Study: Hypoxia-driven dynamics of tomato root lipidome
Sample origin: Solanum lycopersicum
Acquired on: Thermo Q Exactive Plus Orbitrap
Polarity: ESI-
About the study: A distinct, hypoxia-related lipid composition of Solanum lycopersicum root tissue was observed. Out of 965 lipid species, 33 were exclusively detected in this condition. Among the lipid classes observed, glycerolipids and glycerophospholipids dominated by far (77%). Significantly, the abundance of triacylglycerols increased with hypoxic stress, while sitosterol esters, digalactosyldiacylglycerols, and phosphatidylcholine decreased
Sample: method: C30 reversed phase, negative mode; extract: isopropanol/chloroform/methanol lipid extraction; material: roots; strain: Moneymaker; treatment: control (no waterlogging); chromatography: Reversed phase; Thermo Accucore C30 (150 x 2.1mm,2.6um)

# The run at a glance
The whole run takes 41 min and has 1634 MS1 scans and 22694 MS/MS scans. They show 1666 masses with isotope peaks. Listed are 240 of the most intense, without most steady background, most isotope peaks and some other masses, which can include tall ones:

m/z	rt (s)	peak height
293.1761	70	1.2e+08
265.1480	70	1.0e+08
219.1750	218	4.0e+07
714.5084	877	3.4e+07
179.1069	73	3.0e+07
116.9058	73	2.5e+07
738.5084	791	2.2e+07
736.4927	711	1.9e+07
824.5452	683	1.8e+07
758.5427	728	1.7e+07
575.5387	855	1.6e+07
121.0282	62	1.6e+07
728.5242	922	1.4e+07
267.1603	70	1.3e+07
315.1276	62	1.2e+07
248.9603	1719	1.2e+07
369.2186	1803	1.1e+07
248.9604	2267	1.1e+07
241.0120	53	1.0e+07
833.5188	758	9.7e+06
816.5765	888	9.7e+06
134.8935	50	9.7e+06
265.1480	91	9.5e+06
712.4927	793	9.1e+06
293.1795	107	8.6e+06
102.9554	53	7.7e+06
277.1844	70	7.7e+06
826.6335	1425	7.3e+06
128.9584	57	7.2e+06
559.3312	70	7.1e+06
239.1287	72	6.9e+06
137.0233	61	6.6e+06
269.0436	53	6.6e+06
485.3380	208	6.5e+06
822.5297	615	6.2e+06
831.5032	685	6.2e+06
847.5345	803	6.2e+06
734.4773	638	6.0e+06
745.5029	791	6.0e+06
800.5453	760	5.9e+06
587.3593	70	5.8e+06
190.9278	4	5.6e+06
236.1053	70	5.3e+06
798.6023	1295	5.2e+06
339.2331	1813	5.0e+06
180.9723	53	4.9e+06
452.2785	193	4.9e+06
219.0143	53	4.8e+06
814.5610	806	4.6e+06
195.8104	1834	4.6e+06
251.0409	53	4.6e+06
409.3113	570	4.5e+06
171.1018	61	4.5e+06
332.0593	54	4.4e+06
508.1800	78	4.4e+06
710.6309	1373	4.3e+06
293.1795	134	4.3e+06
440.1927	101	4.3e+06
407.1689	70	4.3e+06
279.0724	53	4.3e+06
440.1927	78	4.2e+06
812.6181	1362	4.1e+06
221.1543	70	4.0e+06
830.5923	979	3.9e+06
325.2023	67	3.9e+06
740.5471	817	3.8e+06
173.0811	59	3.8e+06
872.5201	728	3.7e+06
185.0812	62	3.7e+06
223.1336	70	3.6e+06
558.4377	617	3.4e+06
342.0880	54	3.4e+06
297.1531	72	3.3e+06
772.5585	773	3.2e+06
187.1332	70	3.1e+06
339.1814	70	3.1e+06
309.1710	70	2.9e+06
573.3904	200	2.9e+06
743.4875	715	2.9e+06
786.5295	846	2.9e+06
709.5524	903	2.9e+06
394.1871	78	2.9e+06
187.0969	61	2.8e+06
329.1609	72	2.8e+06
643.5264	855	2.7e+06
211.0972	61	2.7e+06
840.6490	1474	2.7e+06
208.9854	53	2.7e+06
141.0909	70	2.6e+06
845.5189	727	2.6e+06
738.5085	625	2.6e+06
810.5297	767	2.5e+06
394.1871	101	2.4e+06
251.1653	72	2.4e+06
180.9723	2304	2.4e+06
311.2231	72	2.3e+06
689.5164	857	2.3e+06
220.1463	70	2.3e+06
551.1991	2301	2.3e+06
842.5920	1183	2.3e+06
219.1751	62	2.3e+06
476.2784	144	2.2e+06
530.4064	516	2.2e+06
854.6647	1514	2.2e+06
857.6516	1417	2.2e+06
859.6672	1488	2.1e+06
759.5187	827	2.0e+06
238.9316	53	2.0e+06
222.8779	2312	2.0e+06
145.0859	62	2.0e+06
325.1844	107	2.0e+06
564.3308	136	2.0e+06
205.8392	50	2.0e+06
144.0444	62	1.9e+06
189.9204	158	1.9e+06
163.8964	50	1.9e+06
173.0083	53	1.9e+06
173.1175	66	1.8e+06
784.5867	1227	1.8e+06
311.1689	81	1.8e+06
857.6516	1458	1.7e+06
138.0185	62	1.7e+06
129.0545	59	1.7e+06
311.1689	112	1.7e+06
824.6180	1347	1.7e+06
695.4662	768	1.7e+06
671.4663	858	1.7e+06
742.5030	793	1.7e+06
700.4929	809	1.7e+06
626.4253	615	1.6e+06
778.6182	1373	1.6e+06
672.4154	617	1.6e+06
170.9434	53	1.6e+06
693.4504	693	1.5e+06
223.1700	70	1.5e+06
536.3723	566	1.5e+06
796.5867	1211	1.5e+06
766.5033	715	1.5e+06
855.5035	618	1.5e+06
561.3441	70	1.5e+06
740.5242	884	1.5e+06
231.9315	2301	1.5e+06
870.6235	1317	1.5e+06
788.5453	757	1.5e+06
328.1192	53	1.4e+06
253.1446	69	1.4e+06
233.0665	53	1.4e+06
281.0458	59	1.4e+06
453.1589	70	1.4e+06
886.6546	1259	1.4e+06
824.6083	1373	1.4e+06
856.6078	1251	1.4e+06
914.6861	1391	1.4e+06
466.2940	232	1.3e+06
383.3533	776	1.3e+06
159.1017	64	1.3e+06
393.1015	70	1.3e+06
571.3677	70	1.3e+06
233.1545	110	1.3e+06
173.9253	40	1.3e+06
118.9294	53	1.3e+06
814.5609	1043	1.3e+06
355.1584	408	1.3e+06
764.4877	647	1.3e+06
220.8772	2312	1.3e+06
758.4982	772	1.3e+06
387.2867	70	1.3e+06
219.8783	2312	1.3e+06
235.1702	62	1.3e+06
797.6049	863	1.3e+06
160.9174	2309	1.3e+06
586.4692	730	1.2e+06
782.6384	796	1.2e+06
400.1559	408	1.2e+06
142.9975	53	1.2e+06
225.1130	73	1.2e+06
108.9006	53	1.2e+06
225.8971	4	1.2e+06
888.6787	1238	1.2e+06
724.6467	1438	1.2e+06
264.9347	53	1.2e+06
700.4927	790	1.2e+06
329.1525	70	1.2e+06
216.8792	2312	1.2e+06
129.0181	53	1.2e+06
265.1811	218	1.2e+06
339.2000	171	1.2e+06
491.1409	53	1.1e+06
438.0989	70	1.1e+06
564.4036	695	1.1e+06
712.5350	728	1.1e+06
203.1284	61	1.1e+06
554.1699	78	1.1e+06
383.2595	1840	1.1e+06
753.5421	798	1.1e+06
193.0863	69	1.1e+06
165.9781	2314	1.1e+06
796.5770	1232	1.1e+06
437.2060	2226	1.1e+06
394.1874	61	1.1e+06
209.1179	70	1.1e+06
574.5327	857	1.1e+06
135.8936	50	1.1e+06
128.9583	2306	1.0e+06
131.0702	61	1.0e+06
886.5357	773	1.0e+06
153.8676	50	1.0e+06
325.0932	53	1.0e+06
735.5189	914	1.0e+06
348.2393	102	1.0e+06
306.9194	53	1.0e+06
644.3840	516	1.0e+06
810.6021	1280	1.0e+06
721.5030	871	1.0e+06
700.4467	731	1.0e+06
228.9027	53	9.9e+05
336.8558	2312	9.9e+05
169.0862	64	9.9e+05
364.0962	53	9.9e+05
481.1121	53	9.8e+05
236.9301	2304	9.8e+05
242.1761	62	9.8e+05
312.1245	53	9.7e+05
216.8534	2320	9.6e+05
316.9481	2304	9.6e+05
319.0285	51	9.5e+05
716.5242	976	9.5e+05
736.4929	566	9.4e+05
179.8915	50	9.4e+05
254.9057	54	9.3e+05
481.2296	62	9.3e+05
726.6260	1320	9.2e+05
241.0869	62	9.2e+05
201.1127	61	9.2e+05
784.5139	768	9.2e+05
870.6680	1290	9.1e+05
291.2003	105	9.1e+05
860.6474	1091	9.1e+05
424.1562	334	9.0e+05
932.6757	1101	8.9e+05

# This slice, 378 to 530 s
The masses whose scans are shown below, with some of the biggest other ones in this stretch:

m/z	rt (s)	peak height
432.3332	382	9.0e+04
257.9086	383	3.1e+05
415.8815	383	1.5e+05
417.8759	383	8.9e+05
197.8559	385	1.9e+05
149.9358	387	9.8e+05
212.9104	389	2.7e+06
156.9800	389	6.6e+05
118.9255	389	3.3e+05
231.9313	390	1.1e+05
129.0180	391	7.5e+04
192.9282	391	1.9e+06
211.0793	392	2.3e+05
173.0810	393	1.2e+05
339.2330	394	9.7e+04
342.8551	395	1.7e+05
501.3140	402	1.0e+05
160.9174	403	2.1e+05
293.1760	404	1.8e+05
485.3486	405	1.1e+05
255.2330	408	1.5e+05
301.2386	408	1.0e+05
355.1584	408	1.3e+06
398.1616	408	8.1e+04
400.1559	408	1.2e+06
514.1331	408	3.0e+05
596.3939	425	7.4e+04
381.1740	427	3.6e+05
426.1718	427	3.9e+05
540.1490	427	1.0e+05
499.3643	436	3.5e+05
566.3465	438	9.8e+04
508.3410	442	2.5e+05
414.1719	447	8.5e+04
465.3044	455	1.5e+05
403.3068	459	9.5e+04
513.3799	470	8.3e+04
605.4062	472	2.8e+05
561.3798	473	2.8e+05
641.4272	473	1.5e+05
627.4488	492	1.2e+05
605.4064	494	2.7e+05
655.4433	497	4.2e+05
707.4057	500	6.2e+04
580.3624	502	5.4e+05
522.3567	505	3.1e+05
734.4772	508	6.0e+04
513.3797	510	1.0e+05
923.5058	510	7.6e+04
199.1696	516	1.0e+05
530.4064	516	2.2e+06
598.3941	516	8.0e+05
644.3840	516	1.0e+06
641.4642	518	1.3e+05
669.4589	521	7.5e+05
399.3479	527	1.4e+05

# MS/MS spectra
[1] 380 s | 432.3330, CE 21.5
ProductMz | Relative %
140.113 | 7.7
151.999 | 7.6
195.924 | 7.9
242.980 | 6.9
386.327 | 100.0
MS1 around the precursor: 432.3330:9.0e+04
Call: Ion formula C23H46NO6-; adduct and structure open. Estimated probability 0.92.

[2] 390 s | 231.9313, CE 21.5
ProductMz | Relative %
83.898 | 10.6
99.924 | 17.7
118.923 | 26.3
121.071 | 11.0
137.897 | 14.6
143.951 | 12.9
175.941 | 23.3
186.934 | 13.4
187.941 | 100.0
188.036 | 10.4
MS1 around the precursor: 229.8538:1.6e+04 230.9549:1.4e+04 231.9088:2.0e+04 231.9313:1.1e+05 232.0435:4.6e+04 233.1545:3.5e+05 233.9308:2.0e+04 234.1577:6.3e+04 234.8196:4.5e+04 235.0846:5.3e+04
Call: Reads as inorganic or metal-containing ion. Estimated probability 0.80.

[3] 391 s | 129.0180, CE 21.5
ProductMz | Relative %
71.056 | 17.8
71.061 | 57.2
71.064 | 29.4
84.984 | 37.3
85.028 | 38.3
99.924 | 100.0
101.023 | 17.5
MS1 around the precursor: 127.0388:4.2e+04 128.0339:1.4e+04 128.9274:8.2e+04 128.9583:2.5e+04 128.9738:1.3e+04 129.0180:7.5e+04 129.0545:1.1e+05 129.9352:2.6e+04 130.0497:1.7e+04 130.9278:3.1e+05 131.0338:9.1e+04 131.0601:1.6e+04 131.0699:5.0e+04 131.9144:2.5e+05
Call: Reads as inorganic or metal-containing ion. This scan alone may not settle the call. Estimated probability 0.78. The spectrum may be mixed.

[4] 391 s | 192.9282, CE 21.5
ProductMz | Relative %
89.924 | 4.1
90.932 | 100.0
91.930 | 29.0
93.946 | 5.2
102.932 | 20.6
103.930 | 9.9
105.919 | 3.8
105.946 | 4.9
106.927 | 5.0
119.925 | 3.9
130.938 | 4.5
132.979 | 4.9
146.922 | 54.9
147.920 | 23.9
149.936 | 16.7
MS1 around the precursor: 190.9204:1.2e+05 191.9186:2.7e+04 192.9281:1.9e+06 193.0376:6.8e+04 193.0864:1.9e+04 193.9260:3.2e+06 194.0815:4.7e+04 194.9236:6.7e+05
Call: Reads as inorganic or metal-containing ion. Estimated probability 0.80.

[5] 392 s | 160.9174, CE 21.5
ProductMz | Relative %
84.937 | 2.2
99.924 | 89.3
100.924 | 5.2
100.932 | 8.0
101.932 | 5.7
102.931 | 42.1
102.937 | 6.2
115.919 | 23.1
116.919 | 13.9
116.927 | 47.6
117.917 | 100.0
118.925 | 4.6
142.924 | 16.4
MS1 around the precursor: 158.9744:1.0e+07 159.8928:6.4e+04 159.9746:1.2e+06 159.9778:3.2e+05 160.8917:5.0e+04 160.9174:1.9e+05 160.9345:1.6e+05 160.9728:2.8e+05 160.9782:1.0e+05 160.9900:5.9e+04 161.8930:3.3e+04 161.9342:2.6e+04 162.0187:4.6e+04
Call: Reads as inorganic or metal-containing ion. Estimated probability 0.80. The spectrum may be mixed.

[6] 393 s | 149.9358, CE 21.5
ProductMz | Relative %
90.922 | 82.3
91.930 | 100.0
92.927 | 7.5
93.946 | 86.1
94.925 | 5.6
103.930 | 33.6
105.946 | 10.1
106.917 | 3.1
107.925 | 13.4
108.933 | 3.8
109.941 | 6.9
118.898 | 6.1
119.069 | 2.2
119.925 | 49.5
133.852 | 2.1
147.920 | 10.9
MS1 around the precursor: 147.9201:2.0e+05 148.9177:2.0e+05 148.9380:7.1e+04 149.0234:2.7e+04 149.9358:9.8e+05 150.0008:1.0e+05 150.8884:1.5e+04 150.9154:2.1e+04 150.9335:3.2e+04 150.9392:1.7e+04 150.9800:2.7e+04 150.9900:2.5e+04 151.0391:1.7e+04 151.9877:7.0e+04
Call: Reads as inorganic or metal-containing ion. Estimated probability 0.80.

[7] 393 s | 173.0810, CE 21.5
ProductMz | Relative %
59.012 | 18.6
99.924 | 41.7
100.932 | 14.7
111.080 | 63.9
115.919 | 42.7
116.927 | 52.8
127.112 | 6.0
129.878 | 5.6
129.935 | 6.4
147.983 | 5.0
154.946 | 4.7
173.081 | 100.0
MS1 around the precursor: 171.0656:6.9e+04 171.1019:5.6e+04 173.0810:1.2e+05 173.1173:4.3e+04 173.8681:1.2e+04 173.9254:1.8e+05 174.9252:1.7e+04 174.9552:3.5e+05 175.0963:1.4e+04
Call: Reads as inorganic or metal-containing ion. Estimated probability 0.80.

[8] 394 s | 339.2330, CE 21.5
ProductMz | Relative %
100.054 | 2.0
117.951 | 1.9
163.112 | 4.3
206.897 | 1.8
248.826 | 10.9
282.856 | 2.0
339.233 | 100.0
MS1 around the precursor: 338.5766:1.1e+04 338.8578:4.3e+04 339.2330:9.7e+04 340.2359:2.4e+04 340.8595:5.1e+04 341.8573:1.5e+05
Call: Ion formula C23H31O2-; adduct and structure open. This scan alone may not settle the call.

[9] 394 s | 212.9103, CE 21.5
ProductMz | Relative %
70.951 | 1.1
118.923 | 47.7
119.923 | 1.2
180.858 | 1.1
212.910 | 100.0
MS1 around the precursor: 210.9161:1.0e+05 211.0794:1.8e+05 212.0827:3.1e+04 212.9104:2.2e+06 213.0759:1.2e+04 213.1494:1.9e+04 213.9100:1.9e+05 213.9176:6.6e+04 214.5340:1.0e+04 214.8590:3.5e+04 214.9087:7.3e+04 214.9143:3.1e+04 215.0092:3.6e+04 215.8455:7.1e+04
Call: Reads as inorganic or metal-containing ion. Estimated probability 0.80.

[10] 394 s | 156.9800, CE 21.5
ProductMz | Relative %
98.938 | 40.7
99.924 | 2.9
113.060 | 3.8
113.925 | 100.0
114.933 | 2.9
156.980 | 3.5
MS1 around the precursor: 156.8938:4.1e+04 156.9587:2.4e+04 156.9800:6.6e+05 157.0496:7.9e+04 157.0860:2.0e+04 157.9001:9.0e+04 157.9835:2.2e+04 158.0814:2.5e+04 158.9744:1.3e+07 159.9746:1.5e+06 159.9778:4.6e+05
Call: Reads as inorganic or metal-containing ion. Estimated probability 0.80.

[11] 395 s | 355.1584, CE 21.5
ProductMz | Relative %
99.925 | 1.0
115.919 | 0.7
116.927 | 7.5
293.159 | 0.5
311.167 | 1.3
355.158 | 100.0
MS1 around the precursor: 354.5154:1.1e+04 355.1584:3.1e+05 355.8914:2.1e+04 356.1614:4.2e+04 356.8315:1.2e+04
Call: Probably not a sample metabolite as such: iron adduct ion, FeC17H31O4-. Estimated probability 0.54.

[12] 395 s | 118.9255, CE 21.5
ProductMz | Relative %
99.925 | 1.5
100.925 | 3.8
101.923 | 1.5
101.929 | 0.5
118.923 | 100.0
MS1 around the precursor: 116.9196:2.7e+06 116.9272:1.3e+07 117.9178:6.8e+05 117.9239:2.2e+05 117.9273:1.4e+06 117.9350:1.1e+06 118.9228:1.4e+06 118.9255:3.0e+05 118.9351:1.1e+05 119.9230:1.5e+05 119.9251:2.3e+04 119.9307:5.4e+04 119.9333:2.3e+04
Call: Reads as inorganic or metal-containing ion. Estimated probability 0.80.

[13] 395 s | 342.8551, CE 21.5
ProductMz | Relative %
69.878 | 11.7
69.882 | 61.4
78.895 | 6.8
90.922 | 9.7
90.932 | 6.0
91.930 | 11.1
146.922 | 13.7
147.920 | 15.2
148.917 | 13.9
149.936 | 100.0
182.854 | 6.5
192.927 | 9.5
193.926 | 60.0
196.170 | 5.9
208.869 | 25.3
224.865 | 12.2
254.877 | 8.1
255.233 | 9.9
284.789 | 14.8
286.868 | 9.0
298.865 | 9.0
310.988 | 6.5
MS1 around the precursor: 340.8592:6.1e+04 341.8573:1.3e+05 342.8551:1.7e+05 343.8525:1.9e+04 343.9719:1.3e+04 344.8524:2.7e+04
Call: Reads as inorganic or metal-containing ion. Estimated probability 0.80.

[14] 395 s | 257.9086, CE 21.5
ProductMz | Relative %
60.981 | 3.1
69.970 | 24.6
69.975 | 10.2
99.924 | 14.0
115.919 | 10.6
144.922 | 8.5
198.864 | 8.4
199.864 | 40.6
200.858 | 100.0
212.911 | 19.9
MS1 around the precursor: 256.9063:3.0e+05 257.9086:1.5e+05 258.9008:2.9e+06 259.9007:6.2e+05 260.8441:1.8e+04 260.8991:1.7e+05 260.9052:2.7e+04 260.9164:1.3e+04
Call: Reads as inorganic or metal-containing ion. Estimated probability 0.80.

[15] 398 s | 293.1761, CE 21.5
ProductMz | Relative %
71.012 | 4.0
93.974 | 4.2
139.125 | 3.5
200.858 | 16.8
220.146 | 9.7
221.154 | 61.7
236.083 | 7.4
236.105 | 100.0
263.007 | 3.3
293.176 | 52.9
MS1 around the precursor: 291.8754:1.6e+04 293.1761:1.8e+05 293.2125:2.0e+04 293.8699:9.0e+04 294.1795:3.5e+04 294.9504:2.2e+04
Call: C17H25O4-; most likely C17H26O4 as [M-H]-. No structure assigned. Estimated probability 0.98.
Ranked candidates for C17H26O4 [M-H]-:
- CC(C)(C)C1=CC(O)(CCC(=O)O)C=C(C(C)(C)C)C1=O: 36%
- CCOC(=O)C1=CC(O)(C(C)(C)C)C(=O)C(C(C)(C)C)=C1: 4%
- (3,5-ditert-butyl-4-hydroxyphenyl) 3-hydroxypropanoate, CC(C)(C)c1cc(OC(=O)CCO)cc(C(C)(C)C)c1O: 4%
- something else: 56%

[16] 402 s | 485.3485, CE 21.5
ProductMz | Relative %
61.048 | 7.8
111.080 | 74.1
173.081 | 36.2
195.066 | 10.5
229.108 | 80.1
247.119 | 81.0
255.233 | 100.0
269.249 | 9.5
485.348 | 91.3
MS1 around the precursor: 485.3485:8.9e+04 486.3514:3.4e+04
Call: Assigned product ions: 255.233 C16H31O2-, 247.119 C11H19O6-. Ion formula C27H49O7-; adduct and structure open. Estimated probability 0.99.

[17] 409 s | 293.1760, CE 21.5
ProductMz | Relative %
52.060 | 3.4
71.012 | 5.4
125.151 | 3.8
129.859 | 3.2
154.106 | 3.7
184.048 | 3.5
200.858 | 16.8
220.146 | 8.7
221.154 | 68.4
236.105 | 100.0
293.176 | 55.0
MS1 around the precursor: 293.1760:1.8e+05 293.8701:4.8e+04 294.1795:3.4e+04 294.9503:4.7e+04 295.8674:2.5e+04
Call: C17H25O4-; most likely C17H26O4 as [M-H]-. No structure assigned. Estimated probability 0.98.
Ranked candidates for C17H26O4 [M-H]-:
- CC(C)(C)C1=CC(O)(CCC(=O)O)C=C(C(C)(C)C)C1=O: 36%
- CCOC(=O)C1=CC(O)(C(C)(C)C)C(=O)C(C(C)(C)C)=C1: 4%
- (3,5-ditert-butyl-4-hydroxyphenyl) 3-hydroxypropanoate, CC(C)(C)c1cc(OC(=O)CCO)cc(C(C)(C)C)c1O: 4%
- something else: 56%

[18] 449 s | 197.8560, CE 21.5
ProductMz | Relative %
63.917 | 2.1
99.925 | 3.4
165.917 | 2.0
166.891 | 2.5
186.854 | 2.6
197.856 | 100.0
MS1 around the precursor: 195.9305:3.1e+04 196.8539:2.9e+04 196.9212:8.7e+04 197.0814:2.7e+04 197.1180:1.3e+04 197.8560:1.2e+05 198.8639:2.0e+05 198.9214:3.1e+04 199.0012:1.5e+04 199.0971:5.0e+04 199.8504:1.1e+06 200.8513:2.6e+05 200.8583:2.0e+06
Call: Reads as inorganic or metal-containing ion. Estimated probability 0.65.

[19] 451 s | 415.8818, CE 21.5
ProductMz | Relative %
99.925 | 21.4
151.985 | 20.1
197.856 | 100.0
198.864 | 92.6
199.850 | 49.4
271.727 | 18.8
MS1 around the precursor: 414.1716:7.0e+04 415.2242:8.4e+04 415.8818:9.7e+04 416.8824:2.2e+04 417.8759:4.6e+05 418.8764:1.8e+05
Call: Reads as inorganic or metal-containing ion. Estimated probability 0.80.

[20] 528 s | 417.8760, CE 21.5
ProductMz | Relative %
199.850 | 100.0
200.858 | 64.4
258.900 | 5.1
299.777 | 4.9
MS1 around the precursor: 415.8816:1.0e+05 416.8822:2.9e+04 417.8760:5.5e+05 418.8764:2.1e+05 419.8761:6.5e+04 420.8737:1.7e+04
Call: Reads as inorganic or metal-containing ion. Estimated probability 0.80.

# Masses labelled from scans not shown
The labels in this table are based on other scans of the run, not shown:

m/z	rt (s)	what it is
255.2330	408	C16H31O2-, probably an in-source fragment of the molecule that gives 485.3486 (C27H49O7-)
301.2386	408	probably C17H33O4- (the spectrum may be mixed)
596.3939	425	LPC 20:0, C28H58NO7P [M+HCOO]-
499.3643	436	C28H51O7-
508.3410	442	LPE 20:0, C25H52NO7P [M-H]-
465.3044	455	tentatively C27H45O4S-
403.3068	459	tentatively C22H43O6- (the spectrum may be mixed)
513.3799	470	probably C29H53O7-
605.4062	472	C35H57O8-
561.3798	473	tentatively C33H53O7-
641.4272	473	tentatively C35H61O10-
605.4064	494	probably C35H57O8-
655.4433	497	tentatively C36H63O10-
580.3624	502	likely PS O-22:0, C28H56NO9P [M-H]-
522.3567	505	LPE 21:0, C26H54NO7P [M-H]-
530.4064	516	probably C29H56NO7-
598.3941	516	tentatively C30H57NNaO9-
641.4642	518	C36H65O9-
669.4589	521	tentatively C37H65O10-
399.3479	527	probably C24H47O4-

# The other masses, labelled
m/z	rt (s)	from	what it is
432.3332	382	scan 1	C23H46NO6-
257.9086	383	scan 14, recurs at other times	probably an inorganic or metal-containing ion (perhaps background, or a peak's tail)
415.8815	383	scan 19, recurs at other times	probably an inorganic or metal-containing ion (perhaps background, or a peak's tail)
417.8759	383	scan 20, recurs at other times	probably an inorganic or metal-containing ion (perhaps background, or a peak's tail)
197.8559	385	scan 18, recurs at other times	probably an inorganic or metal-containing ion (perhaps background, or a peak's tail)
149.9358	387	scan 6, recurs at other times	probably an inorganic or metal-containing ion (perhaps background, or a peak's tail)
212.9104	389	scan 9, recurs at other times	probably an inorganic or metal-containing ion (perhaps background, or a peak's tail)
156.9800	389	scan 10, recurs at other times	probably an inorganic or metal-containing ion (perhaps background, or a peak's tail)
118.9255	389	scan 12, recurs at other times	probably an inorganic or metal-containing ion (perhaps background, or a peak's tail)
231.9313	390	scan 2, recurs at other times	probably an inorganic or metal-containing ion (perhaps background, or a peak's tail)
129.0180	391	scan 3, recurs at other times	probably an inorganic or metal-containing ion (perhaps background, or a peak's tail)
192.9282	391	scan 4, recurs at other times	probably an inorganic or metal-containing ion (perhaps background, or a peak's tail)
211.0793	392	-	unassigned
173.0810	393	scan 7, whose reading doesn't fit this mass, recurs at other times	unassigned (perhaps background, or a peak's tail)
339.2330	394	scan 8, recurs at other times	probably C23H31O2- (perhaps background, or a peak's tail)
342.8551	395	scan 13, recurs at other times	probably an inorganic or metal-containing ion (perhaps background, or a peak's tail)
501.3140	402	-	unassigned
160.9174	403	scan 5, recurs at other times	probably an inorganic or metal-containing ion (perhaps background, or a peak's tail)
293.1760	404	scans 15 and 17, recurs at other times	probably C17H26O4 [M-H]- (perhaps background, or a peak's tail)
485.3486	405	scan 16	C27H49O7-
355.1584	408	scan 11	probably an iron adduct ion
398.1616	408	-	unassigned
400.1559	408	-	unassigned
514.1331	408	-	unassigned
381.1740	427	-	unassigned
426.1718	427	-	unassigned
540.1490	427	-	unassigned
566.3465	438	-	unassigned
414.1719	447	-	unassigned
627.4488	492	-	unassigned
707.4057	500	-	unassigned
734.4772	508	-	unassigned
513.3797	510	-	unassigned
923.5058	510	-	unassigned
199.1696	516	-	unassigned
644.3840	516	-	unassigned